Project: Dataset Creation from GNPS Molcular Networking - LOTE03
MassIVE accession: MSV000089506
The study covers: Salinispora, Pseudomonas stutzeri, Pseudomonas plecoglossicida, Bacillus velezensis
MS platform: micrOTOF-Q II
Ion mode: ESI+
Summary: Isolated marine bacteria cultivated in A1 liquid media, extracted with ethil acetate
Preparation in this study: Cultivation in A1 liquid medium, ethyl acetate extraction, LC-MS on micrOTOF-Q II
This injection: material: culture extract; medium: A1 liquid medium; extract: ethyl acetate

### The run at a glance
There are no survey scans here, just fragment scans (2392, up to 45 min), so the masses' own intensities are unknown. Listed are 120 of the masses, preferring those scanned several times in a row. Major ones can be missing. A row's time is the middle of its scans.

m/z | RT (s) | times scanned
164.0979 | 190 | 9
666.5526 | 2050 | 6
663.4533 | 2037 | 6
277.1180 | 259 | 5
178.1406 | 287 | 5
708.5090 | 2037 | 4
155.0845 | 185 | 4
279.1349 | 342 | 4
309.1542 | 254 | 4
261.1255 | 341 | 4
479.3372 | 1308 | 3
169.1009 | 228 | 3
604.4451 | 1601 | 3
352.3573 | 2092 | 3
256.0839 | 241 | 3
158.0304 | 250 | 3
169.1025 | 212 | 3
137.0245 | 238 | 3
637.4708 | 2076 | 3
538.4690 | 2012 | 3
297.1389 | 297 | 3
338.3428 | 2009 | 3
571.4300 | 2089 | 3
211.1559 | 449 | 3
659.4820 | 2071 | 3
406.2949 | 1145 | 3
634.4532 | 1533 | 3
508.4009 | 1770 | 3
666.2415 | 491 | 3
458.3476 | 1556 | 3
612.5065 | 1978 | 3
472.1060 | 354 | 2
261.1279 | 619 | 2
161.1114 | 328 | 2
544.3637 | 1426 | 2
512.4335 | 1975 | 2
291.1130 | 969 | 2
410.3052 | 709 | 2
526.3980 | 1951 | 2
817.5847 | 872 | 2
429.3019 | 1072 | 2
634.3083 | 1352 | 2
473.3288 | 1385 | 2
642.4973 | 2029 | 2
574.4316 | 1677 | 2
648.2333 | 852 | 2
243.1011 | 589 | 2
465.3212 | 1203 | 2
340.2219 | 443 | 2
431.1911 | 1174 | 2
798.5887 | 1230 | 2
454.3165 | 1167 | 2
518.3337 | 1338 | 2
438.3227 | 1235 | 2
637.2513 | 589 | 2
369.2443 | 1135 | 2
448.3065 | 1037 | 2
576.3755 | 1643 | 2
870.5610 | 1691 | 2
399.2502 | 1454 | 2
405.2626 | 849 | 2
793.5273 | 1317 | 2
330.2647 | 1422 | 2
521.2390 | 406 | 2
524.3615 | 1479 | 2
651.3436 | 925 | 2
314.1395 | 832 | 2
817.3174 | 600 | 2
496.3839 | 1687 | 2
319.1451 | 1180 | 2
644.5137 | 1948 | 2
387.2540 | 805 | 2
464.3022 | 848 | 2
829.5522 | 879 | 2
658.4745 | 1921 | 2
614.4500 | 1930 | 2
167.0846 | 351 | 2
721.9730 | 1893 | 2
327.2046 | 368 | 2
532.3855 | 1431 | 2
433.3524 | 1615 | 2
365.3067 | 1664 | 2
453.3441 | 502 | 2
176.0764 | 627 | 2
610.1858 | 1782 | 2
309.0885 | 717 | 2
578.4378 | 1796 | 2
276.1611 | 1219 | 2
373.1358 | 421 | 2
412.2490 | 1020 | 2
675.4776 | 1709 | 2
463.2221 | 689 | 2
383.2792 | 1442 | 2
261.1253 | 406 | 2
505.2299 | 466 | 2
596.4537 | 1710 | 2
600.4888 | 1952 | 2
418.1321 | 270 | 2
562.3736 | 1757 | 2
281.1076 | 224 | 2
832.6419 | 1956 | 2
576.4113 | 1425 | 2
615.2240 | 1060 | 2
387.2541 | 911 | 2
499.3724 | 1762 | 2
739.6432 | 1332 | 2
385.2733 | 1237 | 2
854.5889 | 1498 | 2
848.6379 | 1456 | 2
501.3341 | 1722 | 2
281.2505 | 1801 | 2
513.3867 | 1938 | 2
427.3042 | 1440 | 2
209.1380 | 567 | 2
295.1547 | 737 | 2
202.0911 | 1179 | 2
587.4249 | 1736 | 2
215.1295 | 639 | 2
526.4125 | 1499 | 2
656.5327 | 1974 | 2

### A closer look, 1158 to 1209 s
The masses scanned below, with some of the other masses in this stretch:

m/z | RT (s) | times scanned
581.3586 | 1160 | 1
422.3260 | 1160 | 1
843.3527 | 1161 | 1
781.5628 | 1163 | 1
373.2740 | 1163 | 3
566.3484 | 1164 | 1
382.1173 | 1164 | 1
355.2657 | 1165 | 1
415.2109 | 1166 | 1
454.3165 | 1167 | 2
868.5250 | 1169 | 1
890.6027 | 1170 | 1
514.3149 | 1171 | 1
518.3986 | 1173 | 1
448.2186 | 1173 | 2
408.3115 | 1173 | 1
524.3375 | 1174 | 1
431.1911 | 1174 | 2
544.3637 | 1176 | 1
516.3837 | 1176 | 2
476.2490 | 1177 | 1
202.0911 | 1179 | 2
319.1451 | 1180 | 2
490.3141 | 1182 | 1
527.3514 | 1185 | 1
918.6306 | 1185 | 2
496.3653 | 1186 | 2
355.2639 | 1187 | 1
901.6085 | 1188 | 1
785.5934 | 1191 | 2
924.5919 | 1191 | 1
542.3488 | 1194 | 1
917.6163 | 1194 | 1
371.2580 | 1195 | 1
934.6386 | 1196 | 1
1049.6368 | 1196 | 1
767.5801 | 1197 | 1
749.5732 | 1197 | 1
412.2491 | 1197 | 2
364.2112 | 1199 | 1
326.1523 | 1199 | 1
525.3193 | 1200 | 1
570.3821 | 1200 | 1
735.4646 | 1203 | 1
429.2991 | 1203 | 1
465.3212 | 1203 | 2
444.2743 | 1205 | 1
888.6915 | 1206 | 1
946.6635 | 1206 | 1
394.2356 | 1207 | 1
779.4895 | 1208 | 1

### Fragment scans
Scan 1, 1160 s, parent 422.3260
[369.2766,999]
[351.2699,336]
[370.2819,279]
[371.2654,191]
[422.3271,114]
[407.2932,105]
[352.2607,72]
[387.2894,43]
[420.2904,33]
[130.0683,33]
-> Best ion formula, uncertain: C25H44NO4+.

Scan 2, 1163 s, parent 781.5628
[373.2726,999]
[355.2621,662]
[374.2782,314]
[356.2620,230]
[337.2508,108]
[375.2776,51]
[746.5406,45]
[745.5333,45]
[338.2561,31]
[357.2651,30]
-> The ion is C48H77O8+. Confidence 1.00. Class: Steroids and steroid derivatives.
Fragment ions:
  m/z 337.2508 C24H33O+
  m/z 355.2621 C24H35O2+
  m/z 373.2726 C24H37O3+

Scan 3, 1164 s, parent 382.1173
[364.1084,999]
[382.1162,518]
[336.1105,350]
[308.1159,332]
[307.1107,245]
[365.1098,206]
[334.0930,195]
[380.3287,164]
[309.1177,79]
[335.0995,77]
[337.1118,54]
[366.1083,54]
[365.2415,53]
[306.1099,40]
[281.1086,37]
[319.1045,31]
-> Mass differences fit CH2O2 to 336.1105, C2H2O3 to 308.1159. Ranked ion formulas (unconfirmed): C19H20F3NO2P+, score 0.37. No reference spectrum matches.

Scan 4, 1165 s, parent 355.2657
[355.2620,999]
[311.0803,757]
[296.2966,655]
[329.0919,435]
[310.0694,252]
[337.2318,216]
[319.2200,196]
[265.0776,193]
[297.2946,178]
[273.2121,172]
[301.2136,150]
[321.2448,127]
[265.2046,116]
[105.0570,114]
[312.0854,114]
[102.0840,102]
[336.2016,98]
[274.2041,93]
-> Best ion formula, uncertain: C24H35O2+. Possibly formed in the source. Much of the strong signal is not assigned to this ion.

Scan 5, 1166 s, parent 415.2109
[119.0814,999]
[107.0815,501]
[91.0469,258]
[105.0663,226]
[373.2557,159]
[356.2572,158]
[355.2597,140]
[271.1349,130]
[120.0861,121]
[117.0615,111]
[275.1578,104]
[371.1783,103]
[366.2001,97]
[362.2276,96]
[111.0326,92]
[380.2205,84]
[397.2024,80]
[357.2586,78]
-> Best ion formula, uncertain: C24H31O6+. Much of the strong signal is not assigned to this ion.

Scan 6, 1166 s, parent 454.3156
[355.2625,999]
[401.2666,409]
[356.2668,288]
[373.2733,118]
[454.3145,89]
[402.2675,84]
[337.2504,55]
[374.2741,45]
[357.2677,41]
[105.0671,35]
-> Ion C25H44NO6+, likely [M+NH4]+ of C25H40O6; structure open. Confidence 0.98.
Fragment ions:
  m/z 355.2625 C24H35O2+
  m/z 373.2733 C24H37O3+
  m/z 401.2666 C25H37O4+
  m/z 454.3145 precursor
Candidates for C25H40O6 [M+NH4]+, with the chance of each:
  CC(CCC(=O)O)C1CCC2C3C(O)CC4CC(OC=O)CCC4(C)C3CC(O)C12C (in silico): 0.08
  CC(CC(C(=O)O)C(=O)O)C1CCC2C3CCC4CC(O)CCC4(C)C3CC(O)C12C: 0.06
  none of these: 0.86

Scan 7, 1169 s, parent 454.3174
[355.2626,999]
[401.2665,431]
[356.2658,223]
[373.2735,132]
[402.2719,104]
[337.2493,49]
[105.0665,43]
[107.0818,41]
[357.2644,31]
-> Ion C25H44NO6+, likely [M+NH4]+ of C25H40O6; structure open. Confidence 0.98.
Fragment ions:
  m/z 355.2626 C24H35O2+
  m/z 373.2735 C24H37O3+
  m/z 401.2665 C25H37O4+
Candidates for C25H40O6 [M+NH4]+, with the chance of each:
  CC(CCC(=O)O)C1CCC2C3C(O)CC4CC(OC=O)CCC4(C)C3CC(O)C12C (in silico): 0.08
  CC(CC(C(=O)O)C(=O)O)C1CCC2C3CCC4CC(O)CCC4(C)C3CC(O)C12C: 0.06
  none of these: 0.86

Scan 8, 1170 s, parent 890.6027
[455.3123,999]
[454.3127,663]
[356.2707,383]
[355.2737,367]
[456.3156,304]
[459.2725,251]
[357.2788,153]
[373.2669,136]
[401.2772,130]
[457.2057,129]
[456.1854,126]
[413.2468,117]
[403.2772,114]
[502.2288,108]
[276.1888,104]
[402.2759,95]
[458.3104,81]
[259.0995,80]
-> Comes out with scan 6, and the two masses fit one molecule, C25H40O6, as [M+NH4]+ there and [2M+NH4]+ here. So this ion is probably C50H84NO12+.
Fragment ions:
  m/z 276.1888 C21H24+•
  m/z 356.2707 C24H36O2+•
  m/z 357.2788 C24H37O2+
  m/z 413.2468 C29H33O2+
  m/z 454.3127 C32H40NO+
  m/z 456.1854 C21H30NO10+
  m/z 457.2057 C22H33O10+
  m/z 458.3104 C24H44NO7+
  m/z 459.2725 C27H39O6+
  m/z 502.2288 C23H36NO11+

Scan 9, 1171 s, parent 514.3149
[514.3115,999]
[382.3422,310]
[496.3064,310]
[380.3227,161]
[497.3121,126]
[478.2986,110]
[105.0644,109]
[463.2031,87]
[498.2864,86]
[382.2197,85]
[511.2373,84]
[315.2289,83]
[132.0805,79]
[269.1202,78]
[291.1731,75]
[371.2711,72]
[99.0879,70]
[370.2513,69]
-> Mass differences fit H2O to 496.3064. Fragments with one fitting formula: 132.0805 C9H10N+. No formula scored well. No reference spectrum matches.

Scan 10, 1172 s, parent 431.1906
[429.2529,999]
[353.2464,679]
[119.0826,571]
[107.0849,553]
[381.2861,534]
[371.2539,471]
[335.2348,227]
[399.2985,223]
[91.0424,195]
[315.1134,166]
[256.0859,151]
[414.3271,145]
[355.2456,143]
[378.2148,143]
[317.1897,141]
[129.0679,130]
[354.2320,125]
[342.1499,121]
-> Mass differences fit C12H20O10 to 107.0849. No formula scored well. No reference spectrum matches.

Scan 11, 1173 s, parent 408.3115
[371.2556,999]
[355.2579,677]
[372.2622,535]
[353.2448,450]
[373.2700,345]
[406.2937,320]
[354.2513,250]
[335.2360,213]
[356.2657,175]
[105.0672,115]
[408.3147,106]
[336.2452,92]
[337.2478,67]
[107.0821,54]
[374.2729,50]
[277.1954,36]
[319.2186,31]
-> Ion C24H42NO4+, likely [M+NH4]+ of C24H38O4; structure open. Much of the strong signal is not assigned to this ion.

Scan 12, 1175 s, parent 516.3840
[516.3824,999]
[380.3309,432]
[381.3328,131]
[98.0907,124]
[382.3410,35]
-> Best ion formula, uncertain: C35H50NO2+. Confidence 0.86. Class: Steroids and steroid derivatives.
Fragment ions:
  m/z 380.3309 C27H42N+
  m/z 516.3824 precursor
Candidates for C35H49NO2 [M+H]+, with the chance of each:
  CC1CCC2C(C)C3C(CC4C5CC=C6CC(OC(=O)Cc7ccccc7)CCC6(C)C5CCC43C)N2C1 (in silico): 0.08
  CC1CCC2C(C)C3CCC4C(CC5C4CC=C4CC(OC(=O)Cc6ccccc6)CCC45C)C3CN2C1 (in silico): 0.06
  none of these: 0.86

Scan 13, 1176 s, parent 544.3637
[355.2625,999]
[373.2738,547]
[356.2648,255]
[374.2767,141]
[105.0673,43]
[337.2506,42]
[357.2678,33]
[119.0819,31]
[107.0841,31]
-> Ion C32H50NO6+, likely [M+NH4]+ of C32H46O6; structure open. Confidence 0.76.
Fragment ions:
  m/z 337.2506 C24H33O+
  m/z 355.2625 C24H35O2+
  m/z 373.2738 C24H37O3+

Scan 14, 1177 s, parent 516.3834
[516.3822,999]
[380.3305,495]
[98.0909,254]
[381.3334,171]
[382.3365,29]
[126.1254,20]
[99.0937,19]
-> Best ion formula, uncertain: C35H50NO2+. Confidence 0.86. Class: Steroids and steroid derivatives.
Fragment ions:
  m/z 380.3305 C27H42N+
  m/z 516.3822 precursor
Candidates for C35H49NO2 [M+H]+, with the chance of each:
  CC1CCC2C(C)C3C(CC4C5CC=C6CC(OC(=O)Cc7ccccc7)CCC6(C)C5CCC43C)N2C1 (in silico): 0.08
  CC1CCC2C(C)C3CCC4C(CC5C4CC=C4CC(OC(=O)Cc6ccccc6)CCC45C)C3CN2C1 (in silico): 0.06
  none of these: 0.86

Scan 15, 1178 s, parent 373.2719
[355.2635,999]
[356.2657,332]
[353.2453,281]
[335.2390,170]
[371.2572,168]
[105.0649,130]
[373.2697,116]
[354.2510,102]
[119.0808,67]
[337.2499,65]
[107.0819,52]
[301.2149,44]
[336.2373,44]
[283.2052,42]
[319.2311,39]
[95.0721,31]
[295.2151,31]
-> Best ion formula, uncertain: C19H37N2O5+.

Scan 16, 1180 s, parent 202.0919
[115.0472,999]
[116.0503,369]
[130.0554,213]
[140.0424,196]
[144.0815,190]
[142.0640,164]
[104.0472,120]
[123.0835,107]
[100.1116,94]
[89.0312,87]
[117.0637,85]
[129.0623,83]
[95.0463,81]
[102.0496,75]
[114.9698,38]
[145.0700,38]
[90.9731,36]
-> No formula scored well. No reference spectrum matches.

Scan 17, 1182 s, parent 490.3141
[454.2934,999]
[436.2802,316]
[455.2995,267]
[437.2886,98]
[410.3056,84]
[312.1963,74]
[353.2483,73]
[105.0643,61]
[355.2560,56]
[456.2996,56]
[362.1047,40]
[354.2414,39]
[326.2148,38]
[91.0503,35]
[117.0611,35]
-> Mass differences fit 2 H2O to 454.2934, 3 H2O to 436.2802. No formula scored well. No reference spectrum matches.

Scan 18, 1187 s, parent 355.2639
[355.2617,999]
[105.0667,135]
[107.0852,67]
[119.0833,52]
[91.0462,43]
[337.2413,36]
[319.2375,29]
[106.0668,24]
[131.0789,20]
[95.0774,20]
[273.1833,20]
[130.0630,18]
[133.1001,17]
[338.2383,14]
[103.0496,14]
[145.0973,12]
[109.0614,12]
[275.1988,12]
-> Mass differences fit NH3 to 338.2383. Fragments with one fitting formula: 107.0852 C8H11+, 103.0496 C3H7N2O2+. No formula scored well. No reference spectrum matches.

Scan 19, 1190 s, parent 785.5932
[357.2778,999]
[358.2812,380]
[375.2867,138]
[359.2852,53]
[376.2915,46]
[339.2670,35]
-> Best ion formula, uncertain: C48H81O8+. A better scan would help confirm this. Confidence 0.87.
Fragment ions:
  m/z 357.2778 C24H37O2+

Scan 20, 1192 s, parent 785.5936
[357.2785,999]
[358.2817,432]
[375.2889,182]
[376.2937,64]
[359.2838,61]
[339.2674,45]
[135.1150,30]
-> Best ion formula, uncertain: C48H81O8+. Confidence 0.88.
Fragment ions:
  m/z 339.2674 C24H35O+
  m/z 357.2785 C24H37O2+
  m/z 375.2889 C24H39O3+

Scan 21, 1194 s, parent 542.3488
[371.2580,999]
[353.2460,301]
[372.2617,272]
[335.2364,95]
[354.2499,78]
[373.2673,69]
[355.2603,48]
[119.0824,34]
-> Ion C32H48NO6+, likely [M+NH4]+ of C32H44O6; structure open. Confidence 0.95. Class: Steroids and steroid derivatives.
Fragment ions:
  m/z 335.2364 C24H31O+
  m/z 353.2460 C24H33O2+
  m/z 371.2580 C24H35O3+

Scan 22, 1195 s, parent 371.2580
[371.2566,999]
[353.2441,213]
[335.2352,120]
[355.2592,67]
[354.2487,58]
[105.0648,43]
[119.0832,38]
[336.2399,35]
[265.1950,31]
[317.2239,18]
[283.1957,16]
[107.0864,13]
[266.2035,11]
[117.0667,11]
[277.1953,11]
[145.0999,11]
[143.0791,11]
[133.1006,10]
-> The ion is C24H35O3+.

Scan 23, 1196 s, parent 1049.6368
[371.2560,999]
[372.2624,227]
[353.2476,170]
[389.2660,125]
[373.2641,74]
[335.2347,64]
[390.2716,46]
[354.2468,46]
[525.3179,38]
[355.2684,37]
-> Elutes with scan 21, and the two masses fit one molecule, C32H44O6, as [M+NH4]+ there and [2M+H]+ here. So this ion is probably C64H89O12+.
Fragment ions:
  m/z 353.2476 C24H33O2+
  m/z 371.2560 C24H35O3+

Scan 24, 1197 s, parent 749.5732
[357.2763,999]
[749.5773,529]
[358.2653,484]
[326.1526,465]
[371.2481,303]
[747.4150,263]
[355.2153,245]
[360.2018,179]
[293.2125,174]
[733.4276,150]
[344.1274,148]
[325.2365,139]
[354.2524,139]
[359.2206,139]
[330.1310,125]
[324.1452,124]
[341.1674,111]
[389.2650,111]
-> Best ion formula, uncertain: C48H77O6+.

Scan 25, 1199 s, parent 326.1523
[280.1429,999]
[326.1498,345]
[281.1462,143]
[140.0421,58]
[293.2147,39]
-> Ranked ion formulas (unconfirmed): C18H20N3O3+, score 0.35. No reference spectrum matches.

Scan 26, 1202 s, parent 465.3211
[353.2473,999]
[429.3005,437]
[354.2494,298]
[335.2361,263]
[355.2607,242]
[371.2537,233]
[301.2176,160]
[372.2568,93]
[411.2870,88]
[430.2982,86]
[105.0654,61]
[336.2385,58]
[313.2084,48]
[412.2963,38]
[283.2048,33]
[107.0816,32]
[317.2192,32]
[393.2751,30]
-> Tentatively CC(CCC(=O)OCCCO)C1CCC2C3C(=O)CC4CC(O)CCC4(C)C3CC(O)C12C or a related isomer (C27H44O6, [M+H]+). Confidence 0.55. Class: Steroids and steroid derivatives.
Fragment ions:
  m/z 301.2176 C20H29O2+
  m/z 335.2361 C24H31O+
  m/z 353.2473 C24H33O2+
  m/z 411.2870 C27H39O3+
  m/z 429.3005 C27H41O4+
Candidates for C27H44O6 [M+H]+, with the chance of each:
  CC(CCC(=O)OCCCO)C1CCC2C3C(=O)CC4CC(O)CCC4(C)C3CC(O)C12C: 0.25
  COCOC1CC2C(C(O)CC3CC(=O)CCC32C)C2CCC(C(C)CCC(=O)OC)C12C: 0.05
  COCOC1CC2CC(=O)CCC2(C)C2CC(O)C3(C)C(C(C)CCC(=O)OC)CCC3C12: 0.03
  none of these: 0.67

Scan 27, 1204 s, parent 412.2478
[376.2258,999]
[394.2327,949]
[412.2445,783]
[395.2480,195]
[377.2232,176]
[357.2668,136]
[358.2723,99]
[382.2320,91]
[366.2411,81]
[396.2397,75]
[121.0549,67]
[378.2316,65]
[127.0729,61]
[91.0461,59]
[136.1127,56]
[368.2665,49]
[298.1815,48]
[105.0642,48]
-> Mass differences fit 2 H2O to 376.2258. Fragments with one fitting formula: 136.1127 C9H14N+. No formula scored well. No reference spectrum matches.

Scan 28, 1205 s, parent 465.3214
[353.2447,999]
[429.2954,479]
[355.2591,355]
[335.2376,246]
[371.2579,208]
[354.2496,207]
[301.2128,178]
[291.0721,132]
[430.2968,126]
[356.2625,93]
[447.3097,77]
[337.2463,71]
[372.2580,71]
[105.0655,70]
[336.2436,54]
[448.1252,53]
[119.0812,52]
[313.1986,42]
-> Fragments with one fitting formula: 119.0812 C4H11N2O2+, 105.0655 C3H9N2O2+. No formula scored well. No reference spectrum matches.

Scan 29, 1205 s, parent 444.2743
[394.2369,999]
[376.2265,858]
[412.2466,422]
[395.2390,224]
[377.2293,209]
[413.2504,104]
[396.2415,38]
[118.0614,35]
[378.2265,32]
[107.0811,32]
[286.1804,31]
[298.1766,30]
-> Ion C26H38NO5+, likely [M+H]+ of C26H37NO5; structure open. Confidence 0.85.
Fragment ions:
  m/z 376.2265 C25H30NO2+
  m/z 394.2369 C25H32NO3+
  m/z 412.2466 C25H34NO4+
Candidates for C26H37NO5 [M+H]+, with the chance of each:
  Asperchalasin A, COC1C(C)=C(C)C2C(Cc3ccccc3)NC(=O)C2(O)C1C=CCC(C)C(O)C(C)O: 0.17
  none of these: 0.83

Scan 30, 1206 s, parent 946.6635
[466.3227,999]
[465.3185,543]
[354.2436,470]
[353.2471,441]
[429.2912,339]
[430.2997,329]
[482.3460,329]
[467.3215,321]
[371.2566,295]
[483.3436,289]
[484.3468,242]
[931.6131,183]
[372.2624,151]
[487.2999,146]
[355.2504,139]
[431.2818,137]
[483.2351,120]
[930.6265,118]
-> Appears at about the same time as scan 26, and together they fit one molecule, C27H44O6, as [M+H]+ there and [2M+NH4]+ here. Tentatively CC(CCC(=O)OCCCO)C1CCC2C3C(=O)CC4CC(O)CCC4(C)C3CC(O)C12C or a related isomer (C27H44O6, [2M+NH4]+). Confidence 0.53. Class: Steroids and steroid derivatives. Another ion of the same compound would help confirm this.
Fragment ions:
  m/z 353.2471 C24H33O2+
  m/z 354.2436 C23H32NO2+
  m/z 371.2566 C24H35O3+
  m/z 431.2818 C26H39O5+
  m/z 466.3227 C34H42O+•
  m/z 467.3215 C23H47O9+
  m/z 484.3468 C23H50NO9+
  m/z 487.2999 C36H39O+
  m/z 930.6265 C53H88NO12+

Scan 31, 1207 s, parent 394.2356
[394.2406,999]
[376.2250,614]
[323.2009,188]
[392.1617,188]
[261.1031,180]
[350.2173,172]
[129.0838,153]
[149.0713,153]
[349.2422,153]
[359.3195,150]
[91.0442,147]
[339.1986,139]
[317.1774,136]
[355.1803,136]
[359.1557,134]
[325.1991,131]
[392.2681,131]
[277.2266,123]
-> Mass differences fit H2O to 376.2250. No formula scored well. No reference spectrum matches.

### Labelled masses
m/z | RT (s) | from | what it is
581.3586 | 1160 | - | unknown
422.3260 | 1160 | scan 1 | tentatively C25H44NO4+
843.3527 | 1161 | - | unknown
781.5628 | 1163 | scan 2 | C48H77O8+
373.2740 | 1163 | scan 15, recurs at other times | tentatively C19H37N2O5+ (perhaps background, or a peak's tail)
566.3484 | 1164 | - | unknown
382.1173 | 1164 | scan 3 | unknown
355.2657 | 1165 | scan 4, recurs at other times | tentatively C24H35O2+ (the spectrum may be mixed) (perhaps background, or a peak's tail)
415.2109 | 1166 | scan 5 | tentatively C24H31O6+ (the spectrum may be mixed)
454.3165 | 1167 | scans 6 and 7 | probably C25H40O6 [M+NH4]+
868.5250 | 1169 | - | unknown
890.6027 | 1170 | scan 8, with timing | probably [2M+NH4]+ of the molecule that gives 454.3165 (C25H40O6)
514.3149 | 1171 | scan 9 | unknown
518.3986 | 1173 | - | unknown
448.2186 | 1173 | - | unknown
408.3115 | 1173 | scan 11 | probably C24H38O4 [M+NH4]+ (the spectrum may be mixed)
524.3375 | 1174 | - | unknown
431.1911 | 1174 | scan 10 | unknown
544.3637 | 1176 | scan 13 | probably C32H46O6 [M+NH4]+
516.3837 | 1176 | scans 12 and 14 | tentatively C35H50NO2+
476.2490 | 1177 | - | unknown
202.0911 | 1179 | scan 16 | unknown
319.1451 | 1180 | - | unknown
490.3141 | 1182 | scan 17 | unknown
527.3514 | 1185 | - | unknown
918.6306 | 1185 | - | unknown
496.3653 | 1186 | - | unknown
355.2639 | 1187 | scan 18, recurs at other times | unknown (perhaps background, or a peak's tail)
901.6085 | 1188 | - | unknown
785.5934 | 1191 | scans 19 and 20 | tentatively C48H81O8+
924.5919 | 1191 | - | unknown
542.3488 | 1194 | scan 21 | probably C32H44O6 [M+NH4]+
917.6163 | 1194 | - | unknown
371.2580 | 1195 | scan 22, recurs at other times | probably C24H35O3+ (perhaps background, or a peak's tail)
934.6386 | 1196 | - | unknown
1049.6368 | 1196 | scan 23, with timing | probably [2M+H]+ of the molecule that gives 542.3488 (C32H44O6)
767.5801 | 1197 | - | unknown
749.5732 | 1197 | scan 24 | tentatively C48H77O6+
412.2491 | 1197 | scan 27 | unknown
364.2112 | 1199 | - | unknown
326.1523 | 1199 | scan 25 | unknown
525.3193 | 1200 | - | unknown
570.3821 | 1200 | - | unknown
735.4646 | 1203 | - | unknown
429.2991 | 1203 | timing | probably [M+H-2H2O]+ of the molecule that gives 465.3212 (C27H44O6)
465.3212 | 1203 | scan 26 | tentatively CC(CCC(=O)OCCCO)C1CCC2C3C(=O)CC4CC(O)CCC4(C)C3CC(O)C12C or an isomer, C27H44O6 [M+H]+
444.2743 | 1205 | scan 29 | probably C26H37NO5 [M+H]+
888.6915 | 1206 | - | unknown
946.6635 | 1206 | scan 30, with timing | probably [2M+NH4]+ of the molecule that gives 465.3212 (C27H44O6)
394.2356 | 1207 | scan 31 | unknown
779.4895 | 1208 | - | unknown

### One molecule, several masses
- At 1167 s, 2 masses probably come from one molecule, C25H40O6: 454.3165 [M+NH4]+ and 890.6027 [2M+NH4]+.
- At 1194 s, 2 masses probably come from one molecule, C32H44O6: 542.3488 [M+NH4]+ and 1049.6368 [2M+H]+.
- At 1203 s, 3 masses probably come from one molecule, tentatively CC(CCC(=O)OCCCO)C1CCC2C3C(=O)CC4CC(O)CCC4(C)C3CC(O)C12C or an isomer (C27H44O6): 465.3212 [M+H]+, 429.2991 [M+H-2H2O]+ and 946.6635 [2M+NH4]+.